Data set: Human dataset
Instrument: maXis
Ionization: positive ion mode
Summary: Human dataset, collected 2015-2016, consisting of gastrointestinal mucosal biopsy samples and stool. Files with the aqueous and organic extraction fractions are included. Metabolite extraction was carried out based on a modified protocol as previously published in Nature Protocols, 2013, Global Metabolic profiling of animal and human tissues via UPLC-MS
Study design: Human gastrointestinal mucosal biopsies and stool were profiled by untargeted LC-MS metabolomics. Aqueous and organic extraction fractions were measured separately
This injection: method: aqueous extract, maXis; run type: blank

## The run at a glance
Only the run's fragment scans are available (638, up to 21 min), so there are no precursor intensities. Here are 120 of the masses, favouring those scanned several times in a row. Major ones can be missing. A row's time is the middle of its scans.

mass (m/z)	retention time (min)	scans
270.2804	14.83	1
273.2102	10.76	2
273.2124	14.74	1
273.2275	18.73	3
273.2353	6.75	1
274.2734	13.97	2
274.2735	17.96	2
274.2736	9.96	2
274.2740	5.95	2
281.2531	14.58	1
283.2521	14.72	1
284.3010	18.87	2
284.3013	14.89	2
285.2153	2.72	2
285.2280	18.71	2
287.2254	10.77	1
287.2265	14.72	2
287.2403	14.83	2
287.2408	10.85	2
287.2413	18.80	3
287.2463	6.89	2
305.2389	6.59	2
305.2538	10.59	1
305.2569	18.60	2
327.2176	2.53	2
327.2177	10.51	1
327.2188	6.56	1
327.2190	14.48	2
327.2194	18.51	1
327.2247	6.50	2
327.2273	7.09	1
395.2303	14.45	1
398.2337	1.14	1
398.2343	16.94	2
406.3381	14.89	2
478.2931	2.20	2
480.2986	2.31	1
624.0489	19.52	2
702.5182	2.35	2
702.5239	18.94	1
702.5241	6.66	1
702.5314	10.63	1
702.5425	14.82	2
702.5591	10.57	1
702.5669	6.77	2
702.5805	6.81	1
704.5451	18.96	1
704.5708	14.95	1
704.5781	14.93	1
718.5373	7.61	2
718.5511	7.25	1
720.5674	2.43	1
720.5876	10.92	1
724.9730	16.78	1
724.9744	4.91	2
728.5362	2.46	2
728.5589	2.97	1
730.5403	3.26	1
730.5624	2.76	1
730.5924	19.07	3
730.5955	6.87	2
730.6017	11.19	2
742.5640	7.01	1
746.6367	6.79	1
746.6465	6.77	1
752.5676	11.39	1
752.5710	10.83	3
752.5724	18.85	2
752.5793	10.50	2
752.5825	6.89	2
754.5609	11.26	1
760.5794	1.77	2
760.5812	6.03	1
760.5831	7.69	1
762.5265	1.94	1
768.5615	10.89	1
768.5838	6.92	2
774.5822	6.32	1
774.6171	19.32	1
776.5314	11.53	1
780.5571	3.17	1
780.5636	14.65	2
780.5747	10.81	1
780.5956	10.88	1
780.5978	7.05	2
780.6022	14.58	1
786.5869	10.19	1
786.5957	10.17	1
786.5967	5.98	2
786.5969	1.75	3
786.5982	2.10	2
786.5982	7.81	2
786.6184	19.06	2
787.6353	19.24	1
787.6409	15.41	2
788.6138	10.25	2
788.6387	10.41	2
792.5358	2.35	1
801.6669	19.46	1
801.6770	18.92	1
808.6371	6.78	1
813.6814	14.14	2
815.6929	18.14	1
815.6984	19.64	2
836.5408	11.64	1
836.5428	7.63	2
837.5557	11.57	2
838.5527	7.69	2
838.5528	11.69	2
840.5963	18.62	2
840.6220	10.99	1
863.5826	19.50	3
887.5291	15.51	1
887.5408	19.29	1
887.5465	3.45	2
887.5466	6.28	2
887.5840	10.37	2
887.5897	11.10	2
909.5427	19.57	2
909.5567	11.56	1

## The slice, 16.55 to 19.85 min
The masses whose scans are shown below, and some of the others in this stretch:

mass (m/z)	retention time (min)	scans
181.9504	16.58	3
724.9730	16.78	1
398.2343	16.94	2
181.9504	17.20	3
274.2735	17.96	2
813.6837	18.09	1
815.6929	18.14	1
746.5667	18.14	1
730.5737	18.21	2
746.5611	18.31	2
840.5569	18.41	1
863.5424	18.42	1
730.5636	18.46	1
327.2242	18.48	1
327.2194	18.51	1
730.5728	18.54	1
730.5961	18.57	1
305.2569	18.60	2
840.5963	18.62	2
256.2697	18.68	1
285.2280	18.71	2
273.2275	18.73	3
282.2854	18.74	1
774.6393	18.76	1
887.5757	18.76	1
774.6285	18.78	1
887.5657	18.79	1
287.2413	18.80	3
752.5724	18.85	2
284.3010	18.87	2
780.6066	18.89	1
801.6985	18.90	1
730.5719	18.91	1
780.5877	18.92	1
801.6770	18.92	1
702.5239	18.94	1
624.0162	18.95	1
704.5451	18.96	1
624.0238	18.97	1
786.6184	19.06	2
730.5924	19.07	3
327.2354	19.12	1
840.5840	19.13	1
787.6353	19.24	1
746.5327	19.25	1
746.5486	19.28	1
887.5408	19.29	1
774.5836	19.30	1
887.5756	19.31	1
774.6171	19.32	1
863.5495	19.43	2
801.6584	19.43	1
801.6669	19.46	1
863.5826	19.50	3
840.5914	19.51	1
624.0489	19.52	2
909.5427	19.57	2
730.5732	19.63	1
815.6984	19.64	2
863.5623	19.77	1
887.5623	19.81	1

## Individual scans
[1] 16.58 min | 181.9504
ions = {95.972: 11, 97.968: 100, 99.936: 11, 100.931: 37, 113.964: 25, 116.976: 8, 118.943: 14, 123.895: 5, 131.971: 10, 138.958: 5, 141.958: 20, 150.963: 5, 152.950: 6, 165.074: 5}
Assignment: Reads as inorganic or metal-containing ion. Estimated probability 0.80.

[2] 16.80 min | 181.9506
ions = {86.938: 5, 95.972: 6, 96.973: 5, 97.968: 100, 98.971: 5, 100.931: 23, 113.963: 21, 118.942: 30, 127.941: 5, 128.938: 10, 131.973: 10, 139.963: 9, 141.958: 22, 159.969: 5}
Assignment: Reads as inorganic or metal-containing ion. Estimated probability 0.80.

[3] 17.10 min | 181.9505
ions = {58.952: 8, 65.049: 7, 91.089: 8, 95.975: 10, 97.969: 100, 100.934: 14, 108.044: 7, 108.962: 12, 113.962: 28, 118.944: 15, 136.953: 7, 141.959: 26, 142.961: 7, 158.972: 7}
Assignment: Reads as inorganic or metal-containing ion. Estimated probability 0.80.

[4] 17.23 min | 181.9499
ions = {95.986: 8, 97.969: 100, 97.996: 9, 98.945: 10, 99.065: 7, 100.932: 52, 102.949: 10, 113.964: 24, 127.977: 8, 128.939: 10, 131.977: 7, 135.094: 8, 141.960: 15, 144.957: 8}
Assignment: Reads as inorganic or metal-containing ion. Estimated probability 0.80.

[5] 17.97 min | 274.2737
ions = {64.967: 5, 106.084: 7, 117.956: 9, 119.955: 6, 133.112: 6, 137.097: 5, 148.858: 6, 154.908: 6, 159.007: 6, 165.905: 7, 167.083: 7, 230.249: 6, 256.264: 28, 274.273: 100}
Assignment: Tentative composition C16H36NO2+.

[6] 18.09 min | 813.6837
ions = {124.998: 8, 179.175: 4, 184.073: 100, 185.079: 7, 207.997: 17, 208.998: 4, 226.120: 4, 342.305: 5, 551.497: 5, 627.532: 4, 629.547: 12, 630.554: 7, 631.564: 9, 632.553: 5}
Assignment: [M+H]+ of SM 42:2;O2, C47H93N2O6P (rule-based lipid annotation).
Fragment ions:
124.998 = C4HN2O3+
630.554 = C37H77NO4P+

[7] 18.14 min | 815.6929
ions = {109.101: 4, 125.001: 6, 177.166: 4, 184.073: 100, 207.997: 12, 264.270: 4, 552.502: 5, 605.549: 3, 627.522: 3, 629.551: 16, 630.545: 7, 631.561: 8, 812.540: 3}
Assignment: Ion C47H96N2O6P+, likely [M+H]+ of C47H95N2O6P; structure open. Estimated probability 0.74. Likely class: Sphingolipids.
Fragment ions:
109.101 = C8H13+
125.001 = C2H6O4P+
264.270 = C18H34N+

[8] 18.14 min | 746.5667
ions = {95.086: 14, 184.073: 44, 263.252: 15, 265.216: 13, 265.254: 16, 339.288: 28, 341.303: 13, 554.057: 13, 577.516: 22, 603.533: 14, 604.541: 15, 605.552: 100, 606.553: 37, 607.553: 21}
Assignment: The ion is C41H81NO8P+. Estimated probability 0.99. Likely class: Glycerophospholipids.
Fragment ions:
95.086 = C7H11+
265.216 = C17H29O2+
339.288 = C21H39O3+
341.303 = C21H41O3+
577.516 = C37H69O4+
603.533 = C39H71O4+
604.541 = C35H75NO4P+
605.552 = C39H73O4+

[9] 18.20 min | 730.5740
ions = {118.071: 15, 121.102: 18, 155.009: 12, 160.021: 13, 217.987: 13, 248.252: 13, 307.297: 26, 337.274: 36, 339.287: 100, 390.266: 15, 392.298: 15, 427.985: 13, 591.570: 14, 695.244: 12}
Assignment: Ion C41H81NO7P+, likely [M+NH4]+ of C41H77O7P; structure open. Estimated probability 0.72. Likely class: Glycerophospholipids.
Fragment ions:
121.102 = C9H13+
155.009 = C3H8O5P+
307.297 = C21H39O+
337.274 = C21H37O3+
339.287 = C21H39O3+
591.570 = C39H75O3+

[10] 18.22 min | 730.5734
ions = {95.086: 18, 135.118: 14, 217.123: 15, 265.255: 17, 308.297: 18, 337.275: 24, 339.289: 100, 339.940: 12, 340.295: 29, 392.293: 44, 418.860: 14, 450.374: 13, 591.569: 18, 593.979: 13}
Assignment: The ion is C41H81NO7P+. Estimated probability 0.99. Likely class: Glycerophospholipids.
Fragment ions:
95.086 = C7H11+
217.123 = C14H17O2+
339.289 = C21H39O3+
591.569 = C39H75O3+

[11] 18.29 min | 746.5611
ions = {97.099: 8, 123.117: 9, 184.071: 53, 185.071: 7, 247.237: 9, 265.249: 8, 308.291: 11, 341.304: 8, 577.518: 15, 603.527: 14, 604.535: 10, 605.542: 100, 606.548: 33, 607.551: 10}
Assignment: Tentative composition C41H81NO8P+. Estimated probability 0.86. Likely class: Glycerophospholipids. This scan alone may not settle the call.
Fragment ions:
123.117 = C9H15+
341.304 = C21H41O3+
577.518 = C37H69O4+

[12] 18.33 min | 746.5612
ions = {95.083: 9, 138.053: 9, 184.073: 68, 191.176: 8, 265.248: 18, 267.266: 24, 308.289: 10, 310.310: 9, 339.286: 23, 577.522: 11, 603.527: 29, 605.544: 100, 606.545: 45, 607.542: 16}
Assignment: Tentative composition C41H81NO8P+. This scan alone may not settle the call. Estimated probability 0.83.
Fragment ions:
267.266 = C18H35O+
310.310 = C20H40NO+
339.286 = C21H39O3+
607.542 = C35H76O5P+

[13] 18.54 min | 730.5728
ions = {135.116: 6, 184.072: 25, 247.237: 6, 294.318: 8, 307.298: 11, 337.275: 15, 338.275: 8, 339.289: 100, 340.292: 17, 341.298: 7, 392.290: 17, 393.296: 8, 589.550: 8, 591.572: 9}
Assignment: The ion is C41H81NO7P+. Estimated probability 0.99. Likely class: Glycerophospholipids.
Fragment ions:
135.116 = C10H15+
307.298 = C21H39O+
337.275 = C21H37O3+
339.289 = C21H39O3+
392.290 = C20H43NO4P+
589.550 = C39H73O3+
591.572 = C39H75O3+

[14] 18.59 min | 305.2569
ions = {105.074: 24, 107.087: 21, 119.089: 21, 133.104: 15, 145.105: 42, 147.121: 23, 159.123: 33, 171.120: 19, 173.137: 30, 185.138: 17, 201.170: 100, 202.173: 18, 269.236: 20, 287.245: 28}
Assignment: Precursor loses H2O to 287.245, 2 H2O to 269.236. No formula scored well. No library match.

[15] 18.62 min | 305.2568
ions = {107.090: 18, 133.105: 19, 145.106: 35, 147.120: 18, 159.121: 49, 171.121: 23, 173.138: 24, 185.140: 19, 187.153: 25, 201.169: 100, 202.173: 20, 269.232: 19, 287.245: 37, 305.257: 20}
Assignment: Precursor loses H2O to 287.245. No formula scored well. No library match.

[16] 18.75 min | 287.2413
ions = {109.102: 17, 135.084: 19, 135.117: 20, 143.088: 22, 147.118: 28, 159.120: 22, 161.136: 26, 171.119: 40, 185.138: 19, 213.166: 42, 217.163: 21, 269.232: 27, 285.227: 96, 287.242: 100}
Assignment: Precursor loses H2O to 269.232. No formula scored well. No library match.

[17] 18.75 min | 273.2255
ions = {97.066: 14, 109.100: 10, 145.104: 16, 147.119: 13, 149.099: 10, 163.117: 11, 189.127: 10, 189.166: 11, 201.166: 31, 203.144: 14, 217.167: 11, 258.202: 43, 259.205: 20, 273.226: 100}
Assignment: No formula scored well. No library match.

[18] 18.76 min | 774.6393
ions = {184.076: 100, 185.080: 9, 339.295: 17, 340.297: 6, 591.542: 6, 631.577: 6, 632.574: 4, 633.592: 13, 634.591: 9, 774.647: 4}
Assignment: Probably PC O-36:1, C44H88NO7P, as [M+H]+. Estimated probability 0.74.
Fragment ions:
591.542 = C35H76O4P+
631.577 = C38H80O4P+
633.592 = C38H82O4P+
634.591 = C37H81NO4P+

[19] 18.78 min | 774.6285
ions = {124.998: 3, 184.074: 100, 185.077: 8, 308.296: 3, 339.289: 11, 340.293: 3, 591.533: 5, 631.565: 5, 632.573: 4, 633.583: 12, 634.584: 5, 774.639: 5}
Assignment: [M+H]+ of PC O-36:1, C44H88NO7P. Estimated probability 0.92.
Fragment ions:
339.289 = C21H39O3+
591.533 = C38H71O4+
631.565 = C41H75O4+
632.573 = C37H79NO4P+
633.583 = C41H77O4+
634.584 = C37H81NO4P+
774.639 = C44H89NO7P+ (precursor)

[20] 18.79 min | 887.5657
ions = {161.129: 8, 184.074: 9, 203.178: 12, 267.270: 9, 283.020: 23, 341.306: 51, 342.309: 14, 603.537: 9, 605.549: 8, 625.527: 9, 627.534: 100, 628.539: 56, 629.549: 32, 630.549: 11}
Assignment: Ion C47H84O13P+, likely [M+H]+ of C47H83O13P; structure open. Estimated probability 0.94. Likely class: Glycerophospholipids.
Fragment ions:
203.178 = C15H23+
267.270 = C18H35O+
283.020 = C8H12O9P+
341.306 = C21H41O3+
603.537 = C39H71O4+
605.549 = C39H73O4+
625.527 = C38H74O4P+
627.534 = C41H71O4+
629.549 = C41H73O4+

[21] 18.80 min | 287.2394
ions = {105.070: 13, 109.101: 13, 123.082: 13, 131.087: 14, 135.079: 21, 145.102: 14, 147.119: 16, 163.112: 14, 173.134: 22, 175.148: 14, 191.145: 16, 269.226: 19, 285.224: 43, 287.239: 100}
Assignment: Fragments with one fitting formula: 163.112 C11H15O+, 105.070 C8H9+. No formula scored well. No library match.

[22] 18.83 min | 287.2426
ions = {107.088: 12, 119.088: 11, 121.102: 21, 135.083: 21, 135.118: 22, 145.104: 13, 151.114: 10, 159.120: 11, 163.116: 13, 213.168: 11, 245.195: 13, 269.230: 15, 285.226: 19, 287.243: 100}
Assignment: Precursor loses C3H6 to 245.195. No formula scored well. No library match.

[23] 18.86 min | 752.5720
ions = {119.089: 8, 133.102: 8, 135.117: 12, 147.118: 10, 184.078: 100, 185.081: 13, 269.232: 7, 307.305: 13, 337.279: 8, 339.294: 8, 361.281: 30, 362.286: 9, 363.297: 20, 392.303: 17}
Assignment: Fragments with one fitting formula: 135.117 C10H15+, 133.102 C10H13+. No formula scored well. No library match.

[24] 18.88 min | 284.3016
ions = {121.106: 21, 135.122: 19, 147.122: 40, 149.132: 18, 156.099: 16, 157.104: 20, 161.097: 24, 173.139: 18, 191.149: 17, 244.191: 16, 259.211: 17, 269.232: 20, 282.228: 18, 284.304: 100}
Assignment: No formula scored well. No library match.

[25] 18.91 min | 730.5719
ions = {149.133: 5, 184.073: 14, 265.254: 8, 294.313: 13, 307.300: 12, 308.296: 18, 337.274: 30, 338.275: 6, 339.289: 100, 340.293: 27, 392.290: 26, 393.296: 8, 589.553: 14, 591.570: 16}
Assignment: The ion is C41H81NO7P+. Estimated probability 0.99. Likely class: Glycerophospholipids.
Fragment ions:
149.133 = C11H17+
265.254 = C18H33O+
294.313 = C20H40N+
307.300 = C21H39O+
308.296 = C20H38NO+
337.274 = C21H37O3+
339.289 = C21H39O3+
392.290 = C20H43NO4P+
589.553 = C39H73O3+
591.570 = C39H75O3+

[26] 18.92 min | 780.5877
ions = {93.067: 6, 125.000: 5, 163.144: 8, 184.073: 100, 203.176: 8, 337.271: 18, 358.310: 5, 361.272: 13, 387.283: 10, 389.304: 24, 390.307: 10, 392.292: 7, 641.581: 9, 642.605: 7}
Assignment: Tentative composition C45H83NO7P+. Estimated probability 0.89. Likely class: Glycerophospholipids.
Fragment ions:
125.000 = C2H6O4P+
337.271 = C21H37O3+
358.310 = C24H40NO+
361.272 = C23H37O3+
389.304 = C25H41O3+

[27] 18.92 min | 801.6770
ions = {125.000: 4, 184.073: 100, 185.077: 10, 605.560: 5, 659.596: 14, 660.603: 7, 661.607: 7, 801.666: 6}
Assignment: Probably SM 41:1;O2, C46H93N2O6P, as [M+H]+. Estimated probability 0.74.
Fragment ions:
660.603 = C39H83NO4P+

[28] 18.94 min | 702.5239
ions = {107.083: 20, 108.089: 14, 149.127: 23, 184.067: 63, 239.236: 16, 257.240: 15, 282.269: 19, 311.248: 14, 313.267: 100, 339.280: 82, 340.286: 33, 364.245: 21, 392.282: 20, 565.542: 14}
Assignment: Fragments with one fitting formula: 149.127 C6H17N2O2+. No formula scored well. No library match.

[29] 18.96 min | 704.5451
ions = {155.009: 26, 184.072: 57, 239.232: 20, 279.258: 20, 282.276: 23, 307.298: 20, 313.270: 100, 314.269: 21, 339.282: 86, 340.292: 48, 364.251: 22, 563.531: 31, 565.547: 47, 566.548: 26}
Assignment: No formula scored well. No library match.

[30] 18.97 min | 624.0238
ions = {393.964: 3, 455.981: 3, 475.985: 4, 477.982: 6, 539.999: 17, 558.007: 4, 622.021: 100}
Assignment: Reads as inorganic or metal-containing ion. Estimated probability 0.80.

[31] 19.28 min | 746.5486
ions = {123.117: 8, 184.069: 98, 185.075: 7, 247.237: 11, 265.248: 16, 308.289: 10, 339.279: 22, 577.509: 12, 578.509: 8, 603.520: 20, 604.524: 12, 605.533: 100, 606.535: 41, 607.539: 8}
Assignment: Precursor loses C2H8NO4P to 605.533. Fragments with one fitting formula: 123.117 C9H15+. No formula scored well. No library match.

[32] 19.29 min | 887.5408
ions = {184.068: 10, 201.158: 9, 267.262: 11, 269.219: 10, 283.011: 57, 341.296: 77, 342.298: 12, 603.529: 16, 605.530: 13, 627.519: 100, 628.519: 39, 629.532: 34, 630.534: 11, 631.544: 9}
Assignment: No formula scored well. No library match.

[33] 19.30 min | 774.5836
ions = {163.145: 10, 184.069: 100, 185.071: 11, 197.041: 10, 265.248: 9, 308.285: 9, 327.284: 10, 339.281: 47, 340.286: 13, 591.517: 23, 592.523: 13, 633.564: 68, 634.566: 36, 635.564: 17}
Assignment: Precursor loses C2H8NO4P to 633.564. No formula scored well. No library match.

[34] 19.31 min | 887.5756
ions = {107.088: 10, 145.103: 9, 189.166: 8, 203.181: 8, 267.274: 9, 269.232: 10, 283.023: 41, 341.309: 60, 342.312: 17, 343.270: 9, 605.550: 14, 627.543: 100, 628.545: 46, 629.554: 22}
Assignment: No formula scored well. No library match.

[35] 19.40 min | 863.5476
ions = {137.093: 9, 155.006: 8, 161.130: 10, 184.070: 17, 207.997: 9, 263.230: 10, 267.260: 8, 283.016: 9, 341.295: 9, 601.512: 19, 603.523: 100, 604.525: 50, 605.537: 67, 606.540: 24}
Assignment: No formula scored well. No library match.

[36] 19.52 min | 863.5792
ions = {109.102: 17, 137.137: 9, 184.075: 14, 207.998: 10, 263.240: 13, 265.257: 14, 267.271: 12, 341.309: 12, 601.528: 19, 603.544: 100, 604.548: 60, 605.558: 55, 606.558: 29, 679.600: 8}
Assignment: No formula scored well. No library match.

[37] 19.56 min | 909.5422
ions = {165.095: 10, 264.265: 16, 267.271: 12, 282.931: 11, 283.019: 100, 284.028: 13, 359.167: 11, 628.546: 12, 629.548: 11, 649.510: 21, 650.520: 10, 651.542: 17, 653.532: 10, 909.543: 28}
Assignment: Probably PI 38:4, C47H83O13P, as [M+Na]+. Estimated probability 0.74.

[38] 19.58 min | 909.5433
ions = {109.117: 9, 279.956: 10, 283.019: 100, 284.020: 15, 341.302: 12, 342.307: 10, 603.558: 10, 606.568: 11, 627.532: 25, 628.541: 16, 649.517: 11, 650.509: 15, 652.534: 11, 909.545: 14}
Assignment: Probably PI 38:4, C47H83O13P, as [M+Na]+. Estimated probability 0.74.
Fragment ions:
341.302 = C21H41O3+
909.545 = C47H83NaO13P+ (precursor)

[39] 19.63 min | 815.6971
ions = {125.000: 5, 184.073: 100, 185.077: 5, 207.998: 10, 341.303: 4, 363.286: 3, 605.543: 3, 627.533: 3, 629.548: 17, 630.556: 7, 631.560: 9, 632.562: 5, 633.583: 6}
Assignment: Fragments are those of a sphingomyelin. Mass fits SM 42:1;O2, C47H95N2O6P, as [M+H]+.
Fragment ions:
125.000 = C2H6O4P+
630.556 = C37H77NO4P+

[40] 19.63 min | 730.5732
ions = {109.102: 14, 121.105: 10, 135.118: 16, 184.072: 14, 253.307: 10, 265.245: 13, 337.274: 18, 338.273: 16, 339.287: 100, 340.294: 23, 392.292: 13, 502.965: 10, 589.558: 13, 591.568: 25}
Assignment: The ion is C41H81NO7P+. Estimated probability 0.98. Likely class: Glycerophospholipids.
Fragment ions:
109.102 = C8H13+
337.274 = C21H37O3+
339.287 = C21H39O3+
589.558 = C39H73O3+
591.568 = C39H75O3+

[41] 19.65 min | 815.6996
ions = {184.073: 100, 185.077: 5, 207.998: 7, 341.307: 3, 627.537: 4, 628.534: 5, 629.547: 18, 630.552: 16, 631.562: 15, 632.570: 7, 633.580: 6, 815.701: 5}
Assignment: Level 3: SM 42:1;O2 | C47H95N2O6P | [M+H]+.
Fragment ions:
632.570 = C37H79NO4P+
815.701 = C47H96N2O6P+ (precursor)

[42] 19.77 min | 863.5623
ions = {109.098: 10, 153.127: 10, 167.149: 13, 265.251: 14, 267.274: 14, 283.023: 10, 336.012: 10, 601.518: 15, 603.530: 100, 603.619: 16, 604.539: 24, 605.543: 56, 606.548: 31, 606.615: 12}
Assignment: Ion C45H84O13P+, likely [M+H]+ of C45H83O13P; structure open. Estimated probability 0.74. Likely class: Glycerophospholipids.
Fragment ions:
153.127 = C10H17O+
265.251 = C18H33O+
601.518 = C39H69O4+
603.530 = C39H71O4+

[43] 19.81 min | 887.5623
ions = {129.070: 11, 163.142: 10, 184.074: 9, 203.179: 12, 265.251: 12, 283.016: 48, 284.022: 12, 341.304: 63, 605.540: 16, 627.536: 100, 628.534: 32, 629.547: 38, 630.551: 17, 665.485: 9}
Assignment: Probably PI 38:4, C47H83O13P, as [M+H]+. Estimated probability 0.74.
Fragment ions:
129.070 = C10H9+
203.179 = C15H23+
265.251 = C18H33O+
283.016 = C15H8O4P+
341.304 = C21H41O3+
627.536 = C41H71O4+
629.547 = C41H73O4+

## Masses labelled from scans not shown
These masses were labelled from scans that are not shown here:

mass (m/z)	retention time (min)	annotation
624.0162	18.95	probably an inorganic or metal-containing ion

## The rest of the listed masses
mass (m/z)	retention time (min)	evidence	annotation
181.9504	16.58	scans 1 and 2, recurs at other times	probably an inorganic or metal-containing ion (perhaps background, or a peak's tail)
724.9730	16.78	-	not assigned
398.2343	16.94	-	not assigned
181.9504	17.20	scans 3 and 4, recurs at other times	probably an inorganic or metal-containing ion (perhaps background, or a peak's tail)
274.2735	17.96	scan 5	tentatively C16H36NO2+
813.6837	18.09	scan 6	SM 42:2;O2, C47H93N2O6P [M+H]+
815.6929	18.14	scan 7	probably C47H95N2O6P [M+H]+
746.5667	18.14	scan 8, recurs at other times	C41H81NO8P+ (perhaps background, or a peak's tail)
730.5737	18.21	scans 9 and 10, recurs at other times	probably C41H77O7P [M+NH4]+ (perhaps background, or a peak's tail)
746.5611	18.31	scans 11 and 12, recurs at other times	tentatively C41H81NO8P+ (perhaps background, or a peak's tail)
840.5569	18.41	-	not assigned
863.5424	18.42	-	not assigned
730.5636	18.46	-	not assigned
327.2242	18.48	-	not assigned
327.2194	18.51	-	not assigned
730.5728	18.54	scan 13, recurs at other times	C41H81NO7P+ (perhaps background, or a peak's tail)
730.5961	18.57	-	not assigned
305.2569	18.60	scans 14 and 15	not assigned
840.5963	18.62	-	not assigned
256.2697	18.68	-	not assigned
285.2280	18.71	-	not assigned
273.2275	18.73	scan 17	not assigned
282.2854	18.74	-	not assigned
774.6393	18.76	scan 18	likely PC O-36:1, C44H88NO7P [M+H]+
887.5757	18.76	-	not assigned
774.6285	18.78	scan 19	PC O-36:1, C44H88NO7P [M+H]+
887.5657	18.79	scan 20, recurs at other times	probably C47H83O13P [M+H]+ (perhaps background, or a peak's tail)
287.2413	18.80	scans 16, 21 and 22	not assigned
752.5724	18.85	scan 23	not assigned
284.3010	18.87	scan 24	not assigned
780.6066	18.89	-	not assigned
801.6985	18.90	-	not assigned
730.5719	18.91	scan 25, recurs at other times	C41H81NO7P+ (perhaps background, or a peak's tail)
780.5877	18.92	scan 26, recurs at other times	tentatively C45H83NO7P+ (perhaps background, or a peak's tail)
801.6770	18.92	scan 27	likely SM 41:1;O2, C46H93N2O6P [M+H]+
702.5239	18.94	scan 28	not assigned
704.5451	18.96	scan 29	not assigned
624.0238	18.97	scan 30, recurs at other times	probably an inorganic or metal-containing ion (perhaps background, or a peak's tail)
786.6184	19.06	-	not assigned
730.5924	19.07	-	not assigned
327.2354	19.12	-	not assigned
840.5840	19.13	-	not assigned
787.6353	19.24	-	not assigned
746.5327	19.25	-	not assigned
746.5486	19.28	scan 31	not assigned
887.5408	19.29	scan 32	not assigned
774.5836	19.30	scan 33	not assigned
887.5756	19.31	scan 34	not assigned
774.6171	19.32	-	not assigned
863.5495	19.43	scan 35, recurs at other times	not assigned (perhaps background, or a peak's tail)
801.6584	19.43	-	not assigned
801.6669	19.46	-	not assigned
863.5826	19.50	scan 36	not assigned
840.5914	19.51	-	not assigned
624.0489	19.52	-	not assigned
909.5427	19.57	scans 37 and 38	likely PI 38:4, C47H83O13P [M+Na]+
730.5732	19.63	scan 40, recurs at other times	C41H81NO7P+ (perhaps background, or a peak's tail)
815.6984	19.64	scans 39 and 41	SM 42:1;O2, C47H95N2O6P [M+H]+
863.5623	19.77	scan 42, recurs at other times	probably C45H83O13P [M+H]+ (perhaps background, or a peak's tail)
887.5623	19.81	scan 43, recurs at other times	likely PI 38:4, C47H83O13P [M+H]+ (perhaps background, or a peak's tail)